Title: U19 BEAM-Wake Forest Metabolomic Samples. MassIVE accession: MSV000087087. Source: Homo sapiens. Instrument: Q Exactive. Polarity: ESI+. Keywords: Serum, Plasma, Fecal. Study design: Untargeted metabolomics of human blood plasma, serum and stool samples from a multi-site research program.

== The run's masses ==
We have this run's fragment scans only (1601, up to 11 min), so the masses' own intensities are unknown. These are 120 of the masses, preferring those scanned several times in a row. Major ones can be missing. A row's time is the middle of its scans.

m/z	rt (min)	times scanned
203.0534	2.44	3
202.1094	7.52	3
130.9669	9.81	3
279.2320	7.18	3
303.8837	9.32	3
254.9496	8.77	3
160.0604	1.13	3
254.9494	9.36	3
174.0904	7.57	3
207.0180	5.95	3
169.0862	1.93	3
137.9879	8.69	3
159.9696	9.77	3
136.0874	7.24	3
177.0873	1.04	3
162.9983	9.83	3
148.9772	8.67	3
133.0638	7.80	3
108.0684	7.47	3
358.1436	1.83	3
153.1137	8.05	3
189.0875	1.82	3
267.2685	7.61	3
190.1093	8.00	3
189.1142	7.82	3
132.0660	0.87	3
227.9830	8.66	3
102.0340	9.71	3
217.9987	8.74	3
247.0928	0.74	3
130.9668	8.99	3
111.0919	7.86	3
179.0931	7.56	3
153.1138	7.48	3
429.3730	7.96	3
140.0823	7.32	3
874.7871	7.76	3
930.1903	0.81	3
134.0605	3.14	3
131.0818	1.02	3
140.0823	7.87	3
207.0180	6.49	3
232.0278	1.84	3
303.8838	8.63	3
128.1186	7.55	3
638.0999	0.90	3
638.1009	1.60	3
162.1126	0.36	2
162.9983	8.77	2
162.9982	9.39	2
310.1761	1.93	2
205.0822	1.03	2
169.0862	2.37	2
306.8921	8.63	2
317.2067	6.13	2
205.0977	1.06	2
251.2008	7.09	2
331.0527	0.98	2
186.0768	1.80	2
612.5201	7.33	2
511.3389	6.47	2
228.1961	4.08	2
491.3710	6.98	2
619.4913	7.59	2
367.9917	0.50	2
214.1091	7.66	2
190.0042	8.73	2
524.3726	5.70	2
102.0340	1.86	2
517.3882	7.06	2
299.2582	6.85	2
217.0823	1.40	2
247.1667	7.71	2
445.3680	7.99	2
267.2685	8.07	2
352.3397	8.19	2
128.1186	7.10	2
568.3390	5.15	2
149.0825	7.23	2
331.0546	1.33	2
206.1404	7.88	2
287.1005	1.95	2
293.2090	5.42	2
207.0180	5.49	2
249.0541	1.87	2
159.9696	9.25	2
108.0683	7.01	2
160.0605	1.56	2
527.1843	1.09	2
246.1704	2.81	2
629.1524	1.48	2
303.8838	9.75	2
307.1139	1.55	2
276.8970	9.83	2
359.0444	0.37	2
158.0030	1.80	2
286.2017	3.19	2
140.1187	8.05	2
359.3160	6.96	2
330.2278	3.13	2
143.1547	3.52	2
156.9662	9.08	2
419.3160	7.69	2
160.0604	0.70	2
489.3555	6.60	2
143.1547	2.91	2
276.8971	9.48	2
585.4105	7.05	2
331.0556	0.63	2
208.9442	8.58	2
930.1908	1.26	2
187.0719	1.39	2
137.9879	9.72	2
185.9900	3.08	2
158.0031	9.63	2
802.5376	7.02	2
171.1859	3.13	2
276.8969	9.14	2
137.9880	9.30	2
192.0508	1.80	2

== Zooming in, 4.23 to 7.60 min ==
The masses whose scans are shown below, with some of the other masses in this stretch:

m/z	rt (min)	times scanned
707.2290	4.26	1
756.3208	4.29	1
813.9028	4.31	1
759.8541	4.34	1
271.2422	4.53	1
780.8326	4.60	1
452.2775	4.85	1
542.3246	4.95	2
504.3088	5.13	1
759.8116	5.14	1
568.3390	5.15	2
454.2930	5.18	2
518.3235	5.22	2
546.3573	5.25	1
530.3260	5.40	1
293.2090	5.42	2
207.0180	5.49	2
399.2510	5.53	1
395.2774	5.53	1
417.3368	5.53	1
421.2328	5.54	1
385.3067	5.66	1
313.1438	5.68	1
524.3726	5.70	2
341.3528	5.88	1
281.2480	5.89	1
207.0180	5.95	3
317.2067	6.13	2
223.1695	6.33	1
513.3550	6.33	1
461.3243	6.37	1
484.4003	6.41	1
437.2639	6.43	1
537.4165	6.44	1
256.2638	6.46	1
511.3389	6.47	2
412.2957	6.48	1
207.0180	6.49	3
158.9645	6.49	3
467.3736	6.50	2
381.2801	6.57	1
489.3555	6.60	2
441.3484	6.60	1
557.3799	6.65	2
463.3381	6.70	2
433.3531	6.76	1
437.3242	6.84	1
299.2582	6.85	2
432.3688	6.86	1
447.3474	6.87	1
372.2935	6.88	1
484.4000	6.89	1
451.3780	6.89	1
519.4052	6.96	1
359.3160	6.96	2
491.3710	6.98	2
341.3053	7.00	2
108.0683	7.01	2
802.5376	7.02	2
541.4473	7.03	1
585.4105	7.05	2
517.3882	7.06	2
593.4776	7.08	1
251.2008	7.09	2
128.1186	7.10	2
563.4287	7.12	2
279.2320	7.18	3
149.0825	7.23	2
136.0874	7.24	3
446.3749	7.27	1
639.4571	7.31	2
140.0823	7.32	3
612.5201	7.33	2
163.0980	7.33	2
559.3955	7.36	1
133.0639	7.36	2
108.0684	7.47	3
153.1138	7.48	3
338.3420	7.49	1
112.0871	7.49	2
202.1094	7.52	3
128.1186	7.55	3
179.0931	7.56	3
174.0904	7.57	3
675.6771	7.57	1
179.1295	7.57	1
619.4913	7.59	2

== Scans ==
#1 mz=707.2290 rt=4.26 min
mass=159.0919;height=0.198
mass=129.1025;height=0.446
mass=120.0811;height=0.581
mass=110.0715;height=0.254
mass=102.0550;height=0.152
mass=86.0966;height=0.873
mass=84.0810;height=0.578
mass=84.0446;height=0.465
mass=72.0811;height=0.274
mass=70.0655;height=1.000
Low-mass fragments fit 120.0811 C8H10N+, 86.0966 C5H12N+, 84.0810 C5H10N+, 84.0446 C4H6NO+, 70.0655 C4H8N+. No formula scored well. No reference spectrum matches.

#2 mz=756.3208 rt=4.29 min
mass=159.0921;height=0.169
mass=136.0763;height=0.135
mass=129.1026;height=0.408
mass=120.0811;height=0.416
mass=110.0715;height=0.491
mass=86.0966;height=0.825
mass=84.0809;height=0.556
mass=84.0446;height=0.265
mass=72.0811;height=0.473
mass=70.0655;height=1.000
Low-mass fragments fit 110.0715 C5H8N3+, 86.0966 C5H12N+, 84.0809 C5H10N+, 72.0811 C4H10N+, 70.0655 C4H8N+. No formula scored well. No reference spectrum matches.

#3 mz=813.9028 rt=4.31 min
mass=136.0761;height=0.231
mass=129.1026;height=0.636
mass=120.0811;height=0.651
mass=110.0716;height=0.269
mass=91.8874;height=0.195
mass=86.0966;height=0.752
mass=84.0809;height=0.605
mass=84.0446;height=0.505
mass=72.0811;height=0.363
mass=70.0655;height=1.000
Low-mass fragments fit 129.1026 C6H13N2O+, 120.0811 C8H10N+, 86.0966 C5H12N+, 84.0809 C5H10N+, 70.0655 C4H8N+. No formula scored well. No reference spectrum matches.

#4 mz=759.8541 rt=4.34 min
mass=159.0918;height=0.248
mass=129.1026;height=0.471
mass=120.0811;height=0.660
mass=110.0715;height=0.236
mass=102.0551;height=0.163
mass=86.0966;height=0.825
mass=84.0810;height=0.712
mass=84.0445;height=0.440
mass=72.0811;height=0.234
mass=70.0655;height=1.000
Low-mass fragments fit 129.1026 C6H13N2O+, 120.0811 C8H10N+, 86.0966 C5H12N+, 84.0810 C5H10N+, 70.0655 C4H8N+. No formula scored well. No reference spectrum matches.

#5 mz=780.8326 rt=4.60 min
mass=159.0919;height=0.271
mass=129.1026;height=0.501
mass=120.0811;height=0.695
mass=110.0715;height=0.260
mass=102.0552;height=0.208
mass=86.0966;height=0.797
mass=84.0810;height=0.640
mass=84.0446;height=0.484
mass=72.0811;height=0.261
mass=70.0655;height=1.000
Low-mass fragments fit 129.1026 C6H13N2O+, 120.0811 C8H10N+, 86.0966 C5H12N+, 84.0810 C5H10N+, 70.0655 C4H8N+. No formula scored well. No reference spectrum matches.

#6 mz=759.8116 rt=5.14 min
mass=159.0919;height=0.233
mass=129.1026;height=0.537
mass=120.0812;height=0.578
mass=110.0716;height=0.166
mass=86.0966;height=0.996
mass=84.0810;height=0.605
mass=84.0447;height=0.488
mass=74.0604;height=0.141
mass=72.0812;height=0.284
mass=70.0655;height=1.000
Low-mass fragments fit 129.1026 C6H13N2O+, 120.0812 C8H10N+, 86.0966 C5H12N+, 84.0810 C5H10N+, 70.0655 C4H8N+. No formula scored well. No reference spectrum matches.

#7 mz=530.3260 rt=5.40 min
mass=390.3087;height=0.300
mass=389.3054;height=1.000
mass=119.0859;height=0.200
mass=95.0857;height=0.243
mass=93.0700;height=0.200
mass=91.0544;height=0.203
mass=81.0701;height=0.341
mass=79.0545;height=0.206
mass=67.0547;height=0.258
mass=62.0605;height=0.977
lysophosphatidylethanolamine; LPE 22:4; C27H48NO7P; [M+H]+.

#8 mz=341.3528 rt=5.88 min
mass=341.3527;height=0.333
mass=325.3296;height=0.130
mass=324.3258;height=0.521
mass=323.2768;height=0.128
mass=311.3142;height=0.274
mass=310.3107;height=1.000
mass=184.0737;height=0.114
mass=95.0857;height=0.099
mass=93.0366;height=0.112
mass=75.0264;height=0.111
Likely formula C21H44N2O ([M+H]+, ion C21H45N2O+). Confidence 0.91. Likely class: Fatty Acyls.

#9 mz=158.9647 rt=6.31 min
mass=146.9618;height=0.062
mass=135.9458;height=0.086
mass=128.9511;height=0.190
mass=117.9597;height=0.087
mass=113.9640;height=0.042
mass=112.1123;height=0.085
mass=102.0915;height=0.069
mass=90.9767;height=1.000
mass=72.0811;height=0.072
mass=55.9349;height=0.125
Likely salt cluster ion. Confidence 0.80.

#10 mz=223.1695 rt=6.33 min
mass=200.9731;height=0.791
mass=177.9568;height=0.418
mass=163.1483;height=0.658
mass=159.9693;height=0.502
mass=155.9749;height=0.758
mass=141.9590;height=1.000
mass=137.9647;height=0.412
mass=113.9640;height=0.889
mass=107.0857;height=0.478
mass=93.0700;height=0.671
Neutral losses: C2H4O2 to 163.1483. Ion formula probably C14H23O2+. Some main peaks are unassigned, so the spectrum may be mixed.

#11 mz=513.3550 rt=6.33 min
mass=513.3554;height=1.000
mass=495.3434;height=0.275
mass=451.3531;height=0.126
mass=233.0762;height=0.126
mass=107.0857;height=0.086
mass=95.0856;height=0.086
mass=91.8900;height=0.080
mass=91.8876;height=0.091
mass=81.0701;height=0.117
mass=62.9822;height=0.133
Ion formula probably C30H50NaO5+.

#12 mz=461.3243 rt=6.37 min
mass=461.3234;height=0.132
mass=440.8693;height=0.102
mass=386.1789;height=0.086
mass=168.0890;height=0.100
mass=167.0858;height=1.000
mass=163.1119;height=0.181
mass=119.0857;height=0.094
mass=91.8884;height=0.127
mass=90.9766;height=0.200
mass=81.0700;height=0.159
Ion formula probably C26H46NaO5+. This ion alone may not settle the call. Confidence 0.58.

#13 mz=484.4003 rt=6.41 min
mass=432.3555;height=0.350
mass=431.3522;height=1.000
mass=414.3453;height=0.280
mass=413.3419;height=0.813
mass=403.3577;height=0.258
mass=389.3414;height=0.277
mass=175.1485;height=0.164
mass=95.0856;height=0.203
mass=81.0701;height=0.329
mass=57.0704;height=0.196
Likely formula C28H50O5 ([M+NH4]+, ion C28H54NO5+). Confidence 0.83.

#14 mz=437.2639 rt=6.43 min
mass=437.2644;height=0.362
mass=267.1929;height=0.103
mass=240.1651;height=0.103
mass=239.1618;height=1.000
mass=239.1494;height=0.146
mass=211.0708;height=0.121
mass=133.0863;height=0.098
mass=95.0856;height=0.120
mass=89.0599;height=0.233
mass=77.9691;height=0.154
Low-mass fragments fit 133.0863 C6H13O3+, 95.0856 C7H11+, 89.0599 C4H9O2+. No formula scored well. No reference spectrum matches.

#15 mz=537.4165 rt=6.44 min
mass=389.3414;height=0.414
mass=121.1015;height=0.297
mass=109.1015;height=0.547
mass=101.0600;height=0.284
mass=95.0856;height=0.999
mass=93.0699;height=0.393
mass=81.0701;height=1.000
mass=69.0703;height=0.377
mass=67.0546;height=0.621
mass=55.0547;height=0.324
Low-mass fragments fit 109.1015 C8H13+, 95.0856 C7H11+, 93.0699 C7H9+, 81.0701 C6H9+, 67.0546 C5H7+. Tentative formulas, best first: C32H57O6+, score 0.72. If right, neutral C32H56O6, [M+H]+. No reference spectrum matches.

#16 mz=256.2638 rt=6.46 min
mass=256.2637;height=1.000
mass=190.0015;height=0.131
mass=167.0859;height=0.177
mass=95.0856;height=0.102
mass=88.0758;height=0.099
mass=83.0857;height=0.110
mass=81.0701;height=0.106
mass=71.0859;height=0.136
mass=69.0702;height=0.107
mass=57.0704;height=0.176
The ion is C16H34NO+. Confidence 1.00.

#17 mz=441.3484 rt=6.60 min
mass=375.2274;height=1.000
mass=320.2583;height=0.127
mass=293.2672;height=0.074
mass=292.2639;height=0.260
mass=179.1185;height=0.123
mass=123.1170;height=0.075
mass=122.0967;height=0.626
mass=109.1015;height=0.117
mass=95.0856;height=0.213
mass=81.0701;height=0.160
Low-mass fragments fit 123.1170 C9H15+, 122.0967 C8H12N+, 109.1015 C8H13+, 95.0856 C7H11+, 81.0701 C6H9+. No formula scored well. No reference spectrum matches.

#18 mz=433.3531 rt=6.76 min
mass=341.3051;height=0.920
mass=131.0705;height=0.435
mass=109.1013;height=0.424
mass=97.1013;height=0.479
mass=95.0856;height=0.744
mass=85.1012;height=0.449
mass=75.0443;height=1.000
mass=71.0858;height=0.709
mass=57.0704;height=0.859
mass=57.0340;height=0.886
[M+H]+ of C24H48O6; a weak lead is 3-(2,3-Dihydroxypropoxy)-2-hydroxypropyl stearate, CCCCCCCCCCCCCCCCCC(=O)OCC(O)COCC(O)CO or something close to it. Confidence 0.58. Likely class: Glycerolipids.

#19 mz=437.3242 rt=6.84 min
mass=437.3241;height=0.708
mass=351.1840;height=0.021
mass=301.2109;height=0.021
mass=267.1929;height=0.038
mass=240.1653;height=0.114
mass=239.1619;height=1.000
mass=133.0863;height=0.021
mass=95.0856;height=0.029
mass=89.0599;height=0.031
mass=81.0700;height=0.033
Likely formula C24H46O5 ([M+Na]+, ion C24H46NaO5+). Confidence 0.93.
Structure candidates for C24H46O5 [M+Na]+, most likely first: 3-(12-hydroxydodecanoyloxy)dodecanoic acid, CCCCCCCCCC(CC(=O)O)OC(=O)CCCCCCCCCCCO, p=21%; 2-(12-hydroxydodecanoyloxy)dodecanoic acid, CCCCCCCCCCC(OC(=O)CCCCCCCCCCCO)C(=O)O, p=9%; not listed, p=70%

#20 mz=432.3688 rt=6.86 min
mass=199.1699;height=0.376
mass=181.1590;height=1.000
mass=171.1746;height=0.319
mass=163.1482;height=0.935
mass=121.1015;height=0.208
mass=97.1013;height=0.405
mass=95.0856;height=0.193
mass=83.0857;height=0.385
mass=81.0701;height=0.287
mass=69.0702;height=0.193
Comes out with scan 19, and the two masses fit one molecule, C24H46O5, as [M+Na]+ there and [M+NH4]+ here. So this ion is probably C24H50NO5+.
Structure candidates for C24H46O5 [M+NH4]+, most likely first: 3-(12-hydroxydodecanoyloxy)dodecanoic acid, CCCCCCCCCC(CC(=O)O)OC(=O)CCCCCCCCCCCO, p=6%; 12-(12-hydroxydodecanoyloxy)dodecanoic acid, O=C(O)CCCCCCCCCCCOC(=O)CCCCCCCCCCCO, p=6%; not listed, p=88%

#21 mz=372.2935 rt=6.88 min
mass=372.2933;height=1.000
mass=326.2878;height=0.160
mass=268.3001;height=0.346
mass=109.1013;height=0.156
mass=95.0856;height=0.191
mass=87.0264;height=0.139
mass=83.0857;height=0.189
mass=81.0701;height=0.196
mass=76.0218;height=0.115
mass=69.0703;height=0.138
Likely formula C21H41NO2S ([M+H]+, ion C21H42NO2S+). Confidence 0.91.
Structure candidates for C21H41NO2S [M+H]+, most likely first: CCCCCCCCCCCCCCCCCC1NC(C(=O)O)CS1 (in silico), p=20%; not listed, p=80%

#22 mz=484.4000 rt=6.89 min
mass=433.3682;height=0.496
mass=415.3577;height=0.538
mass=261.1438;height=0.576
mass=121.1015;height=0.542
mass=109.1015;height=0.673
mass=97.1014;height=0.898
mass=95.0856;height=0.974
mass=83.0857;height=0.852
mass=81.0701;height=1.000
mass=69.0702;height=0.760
The ion is best explained as C28H54NO5+.

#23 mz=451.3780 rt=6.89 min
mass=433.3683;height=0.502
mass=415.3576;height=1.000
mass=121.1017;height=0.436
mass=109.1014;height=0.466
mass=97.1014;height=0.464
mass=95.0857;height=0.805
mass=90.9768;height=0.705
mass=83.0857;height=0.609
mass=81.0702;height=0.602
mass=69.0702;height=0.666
The ion is C28H51O4+. Confidence 0.97.

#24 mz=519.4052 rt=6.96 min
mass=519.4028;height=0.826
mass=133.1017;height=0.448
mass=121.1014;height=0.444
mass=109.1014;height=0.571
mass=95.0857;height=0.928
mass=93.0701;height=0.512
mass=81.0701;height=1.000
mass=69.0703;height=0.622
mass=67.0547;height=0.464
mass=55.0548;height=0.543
Ion formula probably C32H55O5+. Confidence 0.74.

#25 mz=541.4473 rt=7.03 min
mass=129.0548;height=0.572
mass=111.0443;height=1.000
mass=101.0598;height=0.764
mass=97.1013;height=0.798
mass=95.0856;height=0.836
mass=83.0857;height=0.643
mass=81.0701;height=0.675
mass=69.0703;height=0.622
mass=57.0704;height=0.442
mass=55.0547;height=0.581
Ion formula probably C32H61O6+. This ion alone may not settle the call. Confidence 0.72.

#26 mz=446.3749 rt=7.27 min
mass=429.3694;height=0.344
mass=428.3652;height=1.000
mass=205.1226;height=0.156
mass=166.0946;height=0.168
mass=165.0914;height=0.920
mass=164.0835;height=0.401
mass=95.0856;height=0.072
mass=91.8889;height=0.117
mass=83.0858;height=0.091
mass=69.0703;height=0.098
C27H48N3O2+ fits the precursor's mass; [M+H]+ of C27H47N3O2. Structure not assigned.

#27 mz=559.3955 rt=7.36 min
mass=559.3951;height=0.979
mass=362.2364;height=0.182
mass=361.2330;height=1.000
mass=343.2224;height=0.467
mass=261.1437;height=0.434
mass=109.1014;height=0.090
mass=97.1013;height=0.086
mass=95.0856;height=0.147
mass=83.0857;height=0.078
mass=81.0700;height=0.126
Low-mass fragments fit 109.1014 C8H13+, 97.1013 C7H13+, 95.0856 C7H11+, 83.0857 C6H11+, 81.0700 C6H9+. No formula scored well. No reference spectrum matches.

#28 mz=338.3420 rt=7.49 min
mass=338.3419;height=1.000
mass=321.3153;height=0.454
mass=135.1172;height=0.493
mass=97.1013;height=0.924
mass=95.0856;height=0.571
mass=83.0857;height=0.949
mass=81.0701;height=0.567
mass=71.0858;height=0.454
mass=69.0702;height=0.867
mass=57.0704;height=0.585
FA 22:1 amide, C22H43NO, [M+H]+ (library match). The chain is known only by its carbons and double bonds.

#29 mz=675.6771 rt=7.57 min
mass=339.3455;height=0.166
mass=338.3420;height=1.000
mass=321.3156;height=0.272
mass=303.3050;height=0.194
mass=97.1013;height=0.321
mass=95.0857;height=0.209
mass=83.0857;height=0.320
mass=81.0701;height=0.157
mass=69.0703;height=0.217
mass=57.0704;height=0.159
Comes out with scan 28, and together they fit one molecule, C22H43NO, as [M+H]+ there and [2M+H]+ here. The ion is then C44H87N2O2+.

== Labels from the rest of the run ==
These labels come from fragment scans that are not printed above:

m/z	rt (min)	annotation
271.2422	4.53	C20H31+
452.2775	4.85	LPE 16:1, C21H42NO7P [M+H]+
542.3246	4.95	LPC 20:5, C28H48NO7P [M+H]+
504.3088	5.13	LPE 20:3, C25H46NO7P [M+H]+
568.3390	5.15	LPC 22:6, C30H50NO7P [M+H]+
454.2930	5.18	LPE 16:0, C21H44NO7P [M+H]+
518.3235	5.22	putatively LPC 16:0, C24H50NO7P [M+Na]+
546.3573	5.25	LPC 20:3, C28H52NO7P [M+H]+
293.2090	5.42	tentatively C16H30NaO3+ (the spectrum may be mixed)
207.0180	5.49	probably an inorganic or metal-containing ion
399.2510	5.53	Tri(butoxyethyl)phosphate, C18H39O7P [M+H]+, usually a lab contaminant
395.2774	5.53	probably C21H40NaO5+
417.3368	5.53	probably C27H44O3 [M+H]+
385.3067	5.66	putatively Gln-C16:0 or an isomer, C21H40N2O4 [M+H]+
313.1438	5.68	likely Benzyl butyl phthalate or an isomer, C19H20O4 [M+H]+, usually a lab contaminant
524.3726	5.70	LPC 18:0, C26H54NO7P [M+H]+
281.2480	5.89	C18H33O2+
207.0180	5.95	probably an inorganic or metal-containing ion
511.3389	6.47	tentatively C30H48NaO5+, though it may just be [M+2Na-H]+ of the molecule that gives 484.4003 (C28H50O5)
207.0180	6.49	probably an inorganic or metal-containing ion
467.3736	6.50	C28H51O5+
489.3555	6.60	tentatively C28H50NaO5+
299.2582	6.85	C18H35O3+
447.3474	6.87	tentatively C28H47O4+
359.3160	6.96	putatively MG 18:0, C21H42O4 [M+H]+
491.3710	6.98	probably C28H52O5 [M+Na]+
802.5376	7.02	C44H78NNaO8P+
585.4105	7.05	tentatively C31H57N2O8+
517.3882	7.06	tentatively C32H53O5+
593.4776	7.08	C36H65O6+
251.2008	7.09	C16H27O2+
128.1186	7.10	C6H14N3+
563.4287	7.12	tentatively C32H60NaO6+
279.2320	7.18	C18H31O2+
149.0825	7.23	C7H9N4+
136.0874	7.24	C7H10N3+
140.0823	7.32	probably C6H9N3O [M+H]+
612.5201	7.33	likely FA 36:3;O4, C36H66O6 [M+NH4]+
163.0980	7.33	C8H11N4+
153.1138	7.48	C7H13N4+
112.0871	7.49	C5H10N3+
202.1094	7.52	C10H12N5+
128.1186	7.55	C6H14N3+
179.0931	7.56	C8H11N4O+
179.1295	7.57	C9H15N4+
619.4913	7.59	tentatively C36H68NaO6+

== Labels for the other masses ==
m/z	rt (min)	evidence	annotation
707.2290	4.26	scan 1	unlabelled
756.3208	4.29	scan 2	unlabelled
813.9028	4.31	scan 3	unlabelled
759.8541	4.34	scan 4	unlabelled
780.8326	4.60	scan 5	unlabelled
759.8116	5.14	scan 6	unlabelled
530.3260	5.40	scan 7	LPE 22:4, C27H48NO7P [M+H]+
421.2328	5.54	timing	probably [M+Na]+ of the molecule that gives 399.2510 (Tri(butoxyethyl)phosphate), usually a lab contaminant
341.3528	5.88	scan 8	probably C21H44N2O [M+H]+
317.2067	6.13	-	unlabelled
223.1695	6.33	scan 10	tentatively C14H23O2+ (the spectrum may be mixed)
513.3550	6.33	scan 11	tentatively C30H50NaO5+
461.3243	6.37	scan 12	tentatively C26H46NaO5+
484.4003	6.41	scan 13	probably C28H50O5 [M+NH4]+
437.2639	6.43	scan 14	unlabelled
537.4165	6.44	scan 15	unlabelled
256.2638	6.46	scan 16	C16H34NO+
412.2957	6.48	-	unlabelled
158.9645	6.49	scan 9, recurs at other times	probably a salt cluster ion (perhaps background, or a peak's tail)
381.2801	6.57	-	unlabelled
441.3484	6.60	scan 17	unlabelled
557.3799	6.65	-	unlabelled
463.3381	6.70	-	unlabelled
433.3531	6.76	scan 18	tentatively 3-(2,3-Dihydroxypropoxy)-2-hydroxypropyl stearate or an isomer, C24H48O6 [M+H]+, usually a lab contaminant
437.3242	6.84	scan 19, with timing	probably [M+Na]+ of the molecule that gives 432.3688 (C24H46O5)
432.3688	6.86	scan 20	probably C24H46O5 [M+NH4]+
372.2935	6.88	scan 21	probably C21H41NO2S [M+H]+
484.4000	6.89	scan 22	C28H54NO5+
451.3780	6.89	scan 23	C28H51O4+
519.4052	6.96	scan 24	tentatively C32H55O5+
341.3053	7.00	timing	probably [M+H-H2O]+ of the molecule that gives 359.3160 (putatively MG 18:0)
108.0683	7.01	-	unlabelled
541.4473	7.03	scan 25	tentatively C32H61O6+
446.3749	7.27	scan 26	probably C27H47N3O2 [M+H]+
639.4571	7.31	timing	probably [M+2Na-H]+ of the molecule that gives 612.5201 (likely FA 36:3;O4)
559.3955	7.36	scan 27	unlabelled
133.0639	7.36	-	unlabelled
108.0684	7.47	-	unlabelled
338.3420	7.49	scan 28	putatively FA 22:1 amide, C22H43NO [M+H]+, usually a lab contaminant
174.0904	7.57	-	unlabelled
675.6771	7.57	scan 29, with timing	probably [2M+H]+ of the molecule that gives 338.3420 (putatively FA 22:1 amide), usually a lab contaminant

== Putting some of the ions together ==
- At 5.53 min, 2 masses probably come from one molecule, Tri(butoxyethyl)phosphate (C18H39O7P), usually a lab contaminant: 399.2510 [M+H]+ and 421.2328 [M+Na]+.
- At 6.86 min, 2 masses probably come from one molecule, C24H46O5: 432.3688 [M+NH4]+ and 437.3242 [M+Na]+.
- At 6.96 min, 2 masses probably come from one molecule, putatively MG 18:0 (C21H42O4): 359.3160 [M+H]+ and 341.3053 [M+H-H2O]+.
- At 7.33 min, 2 masses probably come from one molecule, likely FA 36:3;O4 (C36H66O6): 612.5201 [M+NH4]+ and 639.4571 [M+2Na-H]+.
- At 7.49 min, 2 masses probably come from one molecule, putatively FA 22:1 amide (C22H43NO), usually a lab contaminant: 338.3420 [M+H]+ and 675.6771 [2M+H]+.